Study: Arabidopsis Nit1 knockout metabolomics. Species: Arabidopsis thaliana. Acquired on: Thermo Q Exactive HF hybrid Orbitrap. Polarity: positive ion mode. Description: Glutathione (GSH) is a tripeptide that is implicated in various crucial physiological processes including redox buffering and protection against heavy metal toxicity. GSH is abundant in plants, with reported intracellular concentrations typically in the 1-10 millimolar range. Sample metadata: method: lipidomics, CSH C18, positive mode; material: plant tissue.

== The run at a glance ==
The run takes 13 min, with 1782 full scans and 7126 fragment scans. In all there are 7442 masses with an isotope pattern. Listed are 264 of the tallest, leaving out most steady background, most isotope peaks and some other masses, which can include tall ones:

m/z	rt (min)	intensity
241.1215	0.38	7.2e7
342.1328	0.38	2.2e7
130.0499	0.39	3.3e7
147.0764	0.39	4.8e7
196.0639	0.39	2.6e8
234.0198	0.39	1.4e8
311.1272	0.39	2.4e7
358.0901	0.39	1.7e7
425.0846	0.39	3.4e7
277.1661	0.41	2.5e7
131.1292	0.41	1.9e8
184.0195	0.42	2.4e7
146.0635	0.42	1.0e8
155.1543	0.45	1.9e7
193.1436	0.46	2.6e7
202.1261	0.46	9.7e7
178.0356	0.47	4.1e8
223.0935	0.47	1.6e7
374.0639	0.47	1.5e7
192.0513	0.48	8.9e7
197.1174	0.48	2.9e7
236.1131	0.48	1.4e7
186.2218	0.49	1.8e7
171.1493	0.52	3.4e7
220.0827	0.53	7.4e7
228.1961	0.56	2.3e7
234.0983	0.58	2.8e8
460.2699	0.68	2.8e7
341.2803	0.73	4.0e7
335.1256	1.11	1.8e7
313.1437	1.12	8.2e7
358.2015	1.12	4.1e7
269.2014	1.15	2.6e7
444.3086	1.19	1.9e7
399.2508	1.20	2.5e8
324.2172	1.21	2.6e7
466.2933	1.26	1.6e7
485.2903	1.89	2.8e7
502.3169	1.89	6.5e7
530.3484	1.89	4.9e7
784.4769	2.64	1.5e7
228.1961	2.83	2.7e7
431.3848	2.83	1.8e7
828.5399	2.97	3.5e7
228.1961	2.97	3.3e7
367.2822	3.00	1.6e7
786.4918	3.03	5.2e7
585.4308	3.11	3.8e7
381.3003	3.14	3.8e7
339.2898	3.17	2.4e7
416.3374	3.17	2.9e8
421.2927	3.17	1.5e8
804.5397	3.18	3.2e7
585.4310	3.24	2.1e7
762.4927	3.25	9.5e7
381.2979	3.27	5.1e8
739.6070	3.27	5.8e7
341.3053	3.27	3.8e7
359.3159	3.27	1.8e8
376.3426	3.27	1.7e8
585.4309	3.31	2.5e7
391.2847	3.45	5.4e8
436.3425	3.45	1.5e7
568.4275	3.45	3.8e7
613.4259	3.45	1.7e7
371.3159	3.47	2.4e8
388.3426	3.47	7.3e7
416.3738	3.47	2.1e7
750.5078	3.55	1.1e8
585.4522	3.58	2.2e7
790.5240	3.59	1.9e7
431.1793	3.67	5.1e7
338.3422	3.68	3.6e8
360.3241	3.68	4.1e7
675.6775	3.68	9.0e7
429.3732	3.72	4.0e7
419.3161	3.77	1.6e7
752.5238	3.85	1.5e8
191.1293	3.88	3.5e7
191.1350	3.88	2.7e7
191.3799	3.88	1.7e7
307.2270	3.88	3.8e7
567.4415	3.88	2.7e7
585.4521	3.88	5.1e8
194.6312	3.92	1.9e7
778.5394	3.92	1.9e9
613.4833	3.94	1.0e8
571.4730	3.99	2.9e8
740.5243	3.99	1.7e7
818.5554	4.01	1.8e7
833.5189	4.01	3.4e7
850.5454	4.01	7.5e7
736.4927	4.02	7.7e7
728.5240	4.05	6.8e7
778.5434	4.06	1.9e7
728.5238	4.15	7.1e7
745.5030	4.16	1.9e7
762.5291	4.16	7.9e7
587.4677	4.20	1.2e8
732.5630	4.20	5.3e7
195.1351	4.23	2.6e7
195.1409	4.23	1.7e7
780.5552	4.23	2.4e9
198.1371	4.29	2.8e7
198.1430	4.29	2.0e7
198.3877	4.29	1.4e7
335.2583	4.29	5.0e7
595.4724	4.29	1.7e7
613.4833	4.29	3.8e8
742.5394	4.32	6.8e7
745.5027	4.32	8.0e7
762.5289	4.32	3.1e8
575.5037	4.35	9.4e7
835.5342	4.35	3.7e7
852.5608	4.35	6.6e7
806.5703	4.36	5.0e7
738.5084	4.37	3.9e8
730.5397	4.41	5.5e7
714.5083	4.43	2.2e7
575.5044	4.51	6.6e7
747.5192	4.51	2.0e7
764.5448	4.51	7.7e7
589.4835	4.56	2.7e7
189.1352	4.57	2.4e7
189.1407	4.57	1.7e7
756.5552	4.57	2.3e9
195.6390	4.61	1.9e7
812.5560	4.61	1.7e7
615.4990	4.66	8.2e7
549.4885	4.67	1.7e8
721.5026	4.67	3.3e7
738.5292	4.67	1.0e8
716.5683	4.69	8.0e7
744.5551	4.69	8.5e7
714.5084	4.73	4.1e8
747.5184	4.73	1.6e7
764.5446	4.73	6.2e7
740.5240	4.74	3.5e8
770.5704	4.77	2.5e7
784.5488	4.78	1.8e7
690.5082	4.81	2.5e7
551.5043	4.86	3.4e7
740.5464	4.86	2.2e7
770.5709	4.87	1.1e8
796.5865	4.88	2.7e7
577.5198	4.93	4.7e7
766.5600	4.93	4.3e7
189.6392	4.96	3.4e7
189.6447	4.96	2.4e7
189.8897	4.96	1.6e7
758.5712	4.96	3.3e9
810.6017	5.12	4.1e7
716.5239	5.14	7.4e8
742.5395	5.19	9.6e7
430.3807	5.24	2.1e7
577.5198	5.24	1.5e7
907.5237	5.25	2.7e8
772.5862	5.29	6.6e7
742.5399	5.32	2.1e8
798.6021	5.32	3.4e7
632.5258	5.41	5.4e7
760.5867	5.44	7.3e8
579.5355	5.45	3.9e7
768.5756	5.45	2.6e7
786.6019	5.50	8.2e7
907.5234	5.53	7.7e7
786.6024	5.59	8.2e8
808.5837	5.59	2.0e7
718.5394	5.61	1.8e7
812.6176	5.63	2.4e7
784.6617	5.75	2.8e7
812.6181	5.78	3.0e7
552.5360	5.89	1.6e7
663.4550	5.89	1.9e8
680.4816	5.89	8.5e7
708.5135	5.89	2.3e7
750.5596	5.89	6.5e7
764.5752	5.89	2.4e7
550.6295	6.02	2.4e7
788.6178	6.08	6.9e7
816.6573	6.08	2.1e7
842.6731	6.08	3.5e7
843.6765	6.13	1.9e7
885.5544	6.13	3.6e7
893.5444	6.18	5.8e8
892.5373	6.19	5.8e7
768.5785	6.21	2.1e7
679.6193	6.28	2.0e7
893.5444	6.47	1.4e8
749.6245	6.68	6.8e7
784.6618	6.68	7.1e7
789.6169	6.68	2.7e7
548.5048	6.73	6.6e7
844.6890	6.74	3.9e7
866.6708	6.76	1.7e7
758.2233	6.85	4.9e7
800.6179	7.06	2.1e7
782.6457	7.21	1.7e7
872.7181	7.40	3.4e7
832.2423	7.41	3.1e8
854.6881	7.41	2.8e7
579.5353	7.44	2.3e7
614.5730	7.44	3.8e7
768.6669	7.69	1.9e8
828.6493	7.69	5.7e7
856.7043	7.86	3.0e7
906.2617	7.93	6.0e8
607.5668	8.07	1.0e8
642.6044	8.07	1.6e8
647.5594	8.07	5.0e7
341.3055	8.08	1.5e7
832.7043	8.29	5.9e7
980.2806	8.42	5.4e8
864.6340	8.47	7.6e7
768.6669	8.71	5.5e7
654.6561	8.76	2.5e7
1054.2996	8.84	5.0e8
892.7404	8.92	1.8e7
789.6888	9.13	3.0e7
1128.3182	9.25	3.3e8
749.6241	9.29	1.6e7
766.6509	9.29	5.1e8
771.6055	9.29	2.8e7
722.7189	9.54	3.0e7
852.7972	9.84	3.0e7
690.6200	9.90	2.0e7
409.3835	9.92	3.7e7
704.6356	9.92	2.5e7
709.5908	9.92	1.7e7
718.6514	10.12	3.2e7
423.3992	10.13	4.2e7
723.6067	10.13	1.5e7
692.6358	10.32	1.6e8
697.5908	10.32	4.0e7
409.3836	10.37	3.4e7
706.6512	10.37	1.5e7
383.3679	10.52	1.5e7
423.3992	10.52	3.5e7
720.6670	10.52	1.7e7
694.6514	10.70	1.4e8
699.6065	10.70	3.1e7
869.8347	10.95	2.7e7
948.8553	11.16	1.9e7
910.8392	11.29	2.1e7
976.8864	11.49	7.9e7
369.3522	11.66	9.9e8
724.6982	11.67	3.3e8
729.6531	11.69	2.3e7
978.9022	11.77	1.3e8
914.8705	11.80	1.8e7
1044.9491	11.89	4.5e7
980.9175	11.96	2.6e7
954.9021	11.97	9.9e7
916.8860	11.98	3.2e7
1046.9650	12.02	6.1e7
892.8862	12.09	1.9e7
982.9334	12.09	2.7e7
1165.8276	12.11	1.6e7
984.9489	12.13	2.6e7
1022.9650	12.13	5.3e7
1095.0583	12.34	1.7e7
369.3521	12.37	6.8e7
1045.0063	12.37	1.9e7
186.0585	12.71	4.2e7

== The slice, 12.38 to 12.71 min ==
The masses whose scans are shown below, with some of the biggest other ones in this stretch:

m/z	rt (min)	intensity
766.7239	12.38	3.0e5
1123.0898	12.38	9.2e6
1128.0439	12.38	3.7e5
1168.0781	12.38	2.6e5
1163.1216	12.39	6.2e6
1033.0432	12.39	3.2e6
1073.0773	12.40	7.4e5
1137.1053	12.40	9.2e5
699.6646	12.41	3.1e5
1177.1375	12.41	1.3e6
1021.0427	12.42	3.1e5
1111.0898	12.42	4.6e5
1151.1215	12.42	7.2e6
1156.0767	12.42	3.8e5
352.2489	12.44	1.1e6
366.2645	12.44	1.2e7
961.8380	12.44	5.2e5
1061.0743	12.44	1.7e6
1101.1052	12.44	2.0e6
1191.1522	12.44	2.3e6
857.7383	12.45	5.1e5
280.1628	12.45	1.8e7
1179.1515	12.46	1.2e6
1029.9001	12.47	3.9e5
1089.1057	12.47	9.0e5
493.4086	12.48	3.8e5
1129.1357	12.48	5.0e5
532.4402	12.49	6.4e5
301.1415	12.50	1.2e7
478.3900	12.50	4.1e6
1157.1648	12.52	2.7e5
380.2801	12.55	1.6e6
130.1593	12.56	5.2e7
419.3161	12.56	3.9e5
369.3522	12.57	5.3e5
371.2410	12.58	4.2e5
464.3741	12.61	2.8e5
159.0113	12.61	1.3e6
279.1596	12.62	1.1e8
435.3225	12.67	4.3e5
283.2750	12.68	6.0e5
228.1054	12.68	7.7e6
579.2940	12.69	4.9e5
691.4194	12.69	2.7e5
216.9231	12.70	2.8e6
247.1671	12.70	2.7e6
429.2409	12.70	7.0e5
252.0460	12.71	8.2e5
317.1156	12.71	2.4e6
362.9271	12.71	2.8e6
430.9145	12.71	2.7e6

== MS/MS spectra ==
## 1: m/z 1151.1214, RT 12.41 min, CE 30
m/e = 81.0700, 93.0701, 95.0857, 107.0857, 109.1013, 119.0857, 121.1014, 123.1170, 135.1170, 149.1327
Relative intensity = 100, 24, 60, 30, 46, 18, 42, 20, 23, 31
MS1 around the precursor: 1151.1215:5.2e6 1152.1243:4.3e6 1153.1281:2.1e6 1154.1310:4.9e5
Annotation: By mass alone: 149.1327 C11H17+, 135.1170 C10H15+, 123.1170 C9H15+, 121.1014 C9H13+, 119.0857 C9H11+, 109.1013 C8H13+, 107.0857 C8H11+, 95.0857 C7H11+, 93.0701 C7H9+, 81.0700 C6H9+. No confident formula. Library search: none.

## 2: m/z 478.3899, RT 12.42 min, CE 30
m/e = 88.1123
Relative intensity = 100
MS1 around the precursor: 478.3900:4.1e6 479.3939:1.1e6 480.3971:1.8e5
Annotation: Ion formula C29H52NO4+; adduct and structure open. Likely class: Steroids and steroid derivatives. This scan alone may not settle the call.
Fragment ions: 88.1123 C5H14N+

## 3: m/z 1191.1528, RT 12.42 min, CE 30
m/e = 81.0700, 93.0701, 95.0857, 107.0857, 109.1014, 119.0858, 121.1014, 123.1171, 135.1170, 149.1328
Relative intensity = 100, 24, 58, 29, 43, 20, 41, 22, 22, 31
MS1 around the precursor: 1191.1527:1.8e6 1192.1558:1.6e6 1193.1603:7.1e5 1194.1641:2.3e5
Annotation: By mass alone: 149.1328 C11H17+, 135.1170 C10H15+, 123.1171 C9H15+, 121.1014 C9H13+, 119.0858 C9H11+, 109.1014 C8H13+, 107.0857 C8H11+, 95.0857 C7H11+, 93.0701 C7H9+, 81.0700 C6H9+. No confident formula. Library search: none.

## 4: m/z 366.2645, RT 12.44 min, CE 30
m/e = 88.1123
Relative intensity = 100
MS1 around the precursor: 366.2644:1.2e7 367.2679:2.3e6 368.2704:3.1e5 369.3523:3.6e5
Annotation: Ion formula probably C21H36NO4+.
Fragment ions: 88.1123 C5H14N+

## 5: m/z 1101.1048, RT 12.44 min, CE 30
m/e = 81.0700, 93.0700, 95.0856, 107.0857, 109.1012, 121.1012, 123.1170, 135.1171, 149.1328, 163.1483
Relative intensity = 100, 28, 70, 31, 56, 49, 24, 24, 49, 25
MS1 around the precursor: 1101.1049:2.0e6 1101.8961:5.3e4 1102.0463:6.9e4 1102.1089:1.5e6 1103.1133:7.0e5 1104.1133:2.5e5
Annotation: By mass alone: 163.1483 C12H19+, 149.1328 C11H17+, 135.1171 C10H15+, 123.1170 C9H15+, 121.1012 C9H13+, 109.1012 C8H13+, 107.0857 C8H11+, 95.0856 C7H11+, 93.0700 C7H9+, 81.0700 C6H9+. No confident formula. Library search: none.

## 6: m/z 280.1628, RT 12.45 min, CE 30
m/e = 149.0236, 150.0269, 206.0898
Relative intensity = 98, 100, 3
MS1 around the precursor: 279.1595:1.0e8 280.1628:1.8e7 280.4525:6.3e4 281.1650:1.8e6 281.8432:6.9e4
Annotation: Ion formula C16H23O4+; adduct and structure open. What was isolated is the M+1 isotope of that ion.

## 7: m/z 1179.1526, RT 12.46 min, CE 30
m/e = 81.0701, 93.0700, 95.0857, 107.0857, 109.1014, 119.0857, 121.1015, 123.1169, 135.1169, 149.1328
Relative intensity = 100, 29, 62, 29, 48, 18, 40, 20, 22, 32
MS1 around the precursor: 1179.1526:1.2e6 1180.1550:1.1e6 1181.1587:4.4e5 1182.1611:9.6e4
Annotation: By mass alone: 149.1328 C11H17+, 135.1169 C10H15+, 123.1169 C9H15+, 121.1015 C9H13+, 119.0857 C9H11+, 109.1014 C8H13+, 107.0857 C8H11+, 95.0857 C7H11+, 93.0700 C7H9+, 81.0701 C6H9+. No confident formula. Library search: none.

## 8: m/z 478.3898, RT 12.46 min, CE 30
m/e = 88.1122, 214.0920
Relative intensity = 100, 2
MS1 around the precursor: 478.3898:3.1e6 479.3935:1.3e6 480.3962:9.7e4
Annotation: Ion formula probably C29H52NO4+. Likely class: Steroids and steroid derivatives.
Fragment ions: 88.1122 C5H14N+

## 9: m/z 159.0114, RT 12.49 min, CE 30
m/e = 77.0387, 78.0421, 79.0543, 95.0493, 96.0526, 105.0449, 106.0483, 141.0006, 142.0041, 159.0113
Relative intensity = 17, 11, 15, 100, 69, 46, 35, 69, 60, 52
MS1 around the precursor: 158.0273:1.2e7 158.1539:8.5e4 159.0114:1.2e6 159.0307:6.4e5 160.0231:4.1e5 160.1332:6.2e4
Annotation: C6H6O3S, seen as [M+H]+; assigned to Benzenesulfonic acid, O=S(=O)(O)c1ccccc1.

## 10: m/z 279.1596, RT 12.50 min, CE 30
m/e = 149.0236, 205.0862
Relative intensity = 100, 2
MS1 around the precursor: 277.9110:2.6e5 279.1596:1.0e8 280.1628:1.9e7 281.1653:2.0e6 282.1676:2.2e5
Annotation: [M+H]+ of C16H22O4; a weak lead is Dibutyl phthalate, CCCCOC(=O)c1ccccc1C(=O)OCCCC or something close to it. Likely class: Benzene and substituted derivatives.
Ranked candidates for C16H22O4 [M+H]+: Dibutyl phthalate, CCCCOC(=O)c1ccccc1C(=O)OCCCC 0.48 | Diisobutyl phthalate, CC(C)COC(=O)c1ccccc1C(=O)OCC(C)C 0.07 | Octyl hydrogen phthalate, CCCCCCCCOC(=O)c1ccccc1C(=O)O 0.05 | something else 0.40
Fragment ions: 149.0236 C8H5O3+ (loss of C8H18O)

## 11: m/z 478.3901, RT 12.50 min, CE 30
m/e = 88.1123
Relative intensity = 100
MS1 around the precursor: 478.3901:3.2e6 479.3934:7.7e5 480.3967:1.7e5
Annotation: Ion formula probably C29H52NO4+. Likely class: Steroids and steroid derivatives. This scan alone may not settle the call.
Fragment ions: 88.1123 C5H14N+

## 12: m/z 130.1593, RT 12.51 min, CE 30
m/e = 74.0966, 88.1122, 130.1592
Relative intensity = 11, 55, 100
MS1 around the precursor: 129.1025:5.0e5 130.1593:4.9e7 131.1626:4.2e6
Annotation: Ion formula C8H20N+; adduct and structure open. Likely class: Organonitrogen compounds.
Fragment ions: 74.0966 C4H12N+ (loss of C4H8) | 88.1122 C5H14N+ (loss of C3H6) | 130.1592 C8H20N+ precursor

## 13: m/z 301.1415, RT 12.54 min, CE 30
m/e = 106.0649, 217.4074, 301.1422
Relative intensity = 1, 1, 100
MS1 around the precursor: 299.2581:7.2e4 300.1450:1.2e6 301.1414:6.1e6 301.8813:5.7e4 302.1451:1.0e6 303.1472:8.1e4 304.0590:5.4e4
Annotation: Ion formula probably C16H22NaO4+. This scan alone may not settle the call.

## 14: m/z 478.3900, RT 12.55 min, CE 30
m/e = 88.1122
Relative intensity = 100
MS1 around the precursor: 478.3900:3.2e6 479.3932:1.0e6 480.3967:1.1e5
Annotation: Ion formula probably C29H52NO4+. Likely class: Steroids and steroid derivatives. This scan alone may not settle the call.
Fragment ions: 88.1122 C5H14N+

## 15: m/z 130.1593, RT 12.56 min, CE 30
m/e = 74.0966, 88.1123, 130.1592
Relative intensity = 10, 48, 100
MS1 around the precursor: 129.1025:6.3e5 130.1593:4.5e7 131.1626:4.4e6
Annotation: Ion formula C8H20N+; adduct and structure open. Likely class: Organonitrogen compounds.
Fragment ions: 74.0966 C4H12N+ (loss of C4H8) | 88.1123 C5H14N+ (loss of C3H6) | 130.1592 C8H20N+ precursor

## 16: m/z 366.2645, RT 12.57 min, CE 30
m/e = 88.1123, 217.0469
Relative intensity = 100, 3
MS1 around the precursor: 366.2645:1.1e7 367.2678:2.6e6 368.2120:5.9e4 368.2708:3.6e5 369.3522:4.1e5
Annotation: Ion formula probably C21H36NO4+.
Fragment ions: 88.1123 C5H14N+

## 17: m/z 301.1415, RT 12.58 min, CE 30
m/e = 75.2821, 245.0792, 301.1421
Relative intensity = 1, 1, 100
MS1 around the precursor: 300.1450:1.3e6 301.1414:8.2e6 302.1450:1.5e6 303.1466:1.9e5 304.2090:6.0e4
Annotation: Ion formula probably C16H22NaO4+. This scan alone may not settle the call.

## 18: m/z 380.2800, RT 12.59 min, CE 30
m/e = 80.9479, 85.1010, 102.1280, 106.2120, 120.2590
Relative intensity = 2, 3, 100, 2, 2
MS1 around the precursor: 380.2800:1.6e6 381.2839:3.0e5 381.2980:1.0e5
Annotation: Ion formula probably C22H38NO4+.
Fragment ions: 102.1280 C6H16N+

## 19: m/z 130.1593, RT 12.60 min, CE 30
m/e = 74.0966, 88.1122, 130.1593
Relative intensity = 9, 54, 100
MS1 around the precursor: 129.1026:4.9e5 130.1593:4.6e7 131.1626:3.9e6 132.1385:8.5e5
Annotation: Ion formula C8H20N+; adduct and structure open. Likely class: Organonitrogen compounds.
Fragment ions: 74.0966 C4H12N+ (loss of C4H8) | 88.1122 C5H14N+ (loss of C3H6) | 130.1593 C8H20N+ precursor

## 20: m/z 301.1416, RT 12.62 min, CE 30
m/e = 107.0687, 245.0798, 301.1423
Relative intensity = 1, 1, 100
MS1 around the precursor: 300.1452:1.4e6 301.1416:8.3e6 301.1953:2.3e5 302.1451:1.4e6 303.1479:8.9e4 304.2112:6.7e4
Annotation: Ion formula probably C16H22NaO4+. This scan alone may not settle the call.

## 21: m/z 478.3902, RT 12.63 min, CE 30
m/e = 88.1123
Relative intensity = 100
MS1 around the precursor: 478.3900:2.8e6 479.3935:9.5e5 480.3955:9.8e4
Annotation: Ion formula C29H52NO4+; adduct and structure open. Likely class: Steroids and steroid derivatives. This scan alone may not settle the call.
Fragment ions: 88.1123 C5H14N+

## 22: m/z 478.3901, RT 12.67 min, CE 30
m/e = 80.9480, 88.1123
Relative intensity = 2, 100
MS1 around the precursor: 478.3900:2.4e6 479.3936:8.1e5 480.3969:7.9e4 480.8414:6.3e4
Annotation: Ion formula probably C29H52NO4+.
Fragment ions: 88.1123 C5H14N+

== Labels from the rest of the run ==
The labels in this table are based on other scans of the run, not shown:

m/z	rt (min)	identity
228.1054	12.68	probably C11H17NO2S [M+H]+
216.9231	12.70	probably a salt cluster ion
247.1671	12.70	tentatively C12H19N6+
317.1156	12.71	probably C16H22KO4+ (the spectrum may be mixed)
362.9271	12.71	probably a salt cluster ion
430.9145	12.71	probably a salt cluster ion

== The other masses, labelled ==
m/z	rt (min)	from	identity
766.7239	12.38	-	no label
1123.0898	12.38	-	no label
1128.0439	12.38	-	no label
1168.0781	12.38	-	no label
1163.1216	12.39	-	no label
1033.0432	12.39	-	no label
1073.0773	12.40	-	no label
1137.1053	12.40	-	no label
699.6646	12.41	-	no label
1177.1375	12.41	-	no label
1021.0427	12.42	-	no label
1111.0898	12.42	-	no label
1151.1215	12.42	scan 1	no label
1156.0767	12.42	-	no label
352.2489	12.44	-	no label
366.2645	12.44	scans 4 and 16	tentatively C21H36NO4+
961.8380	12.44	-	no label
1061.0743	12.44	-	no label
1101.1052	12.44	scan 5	no label
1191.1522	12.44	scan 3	no label
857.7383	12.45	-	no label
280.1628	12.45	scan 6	perhaps an isotope peak of C16H23O4+
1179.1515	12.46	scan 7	no label
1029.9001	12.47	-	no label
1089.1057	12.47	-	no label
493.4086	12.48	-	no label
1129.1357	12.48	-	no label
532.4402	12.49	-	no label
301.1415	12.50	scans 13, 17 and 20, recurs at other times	tentatively C16H22NaO4+ (perhaps background, or a peak's tail)
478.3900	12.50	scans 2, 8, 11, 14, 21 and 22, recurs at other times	probably C29H52NO4+ (perhaps background, or a peak's tail)
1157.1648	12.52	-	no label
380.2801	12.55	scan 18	tentatively C22H38NO4+
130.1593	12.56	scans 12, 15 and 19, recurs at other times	C8H20N+ (perhaps background, or a peak's tail)
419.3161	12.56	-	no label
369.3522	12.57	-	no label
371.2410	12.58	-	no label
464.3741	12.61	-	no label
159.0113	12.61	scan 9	likely Benzenesulfonic acid, C6H6O3S [M+H]+, usually a lab contaminant
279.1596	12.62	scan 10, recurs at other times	tentatively Dibutyl phthalate or an isomer, C16H22O4 [M+H]+, usually a lab contaminant (perhaps background, or a peak's tail)
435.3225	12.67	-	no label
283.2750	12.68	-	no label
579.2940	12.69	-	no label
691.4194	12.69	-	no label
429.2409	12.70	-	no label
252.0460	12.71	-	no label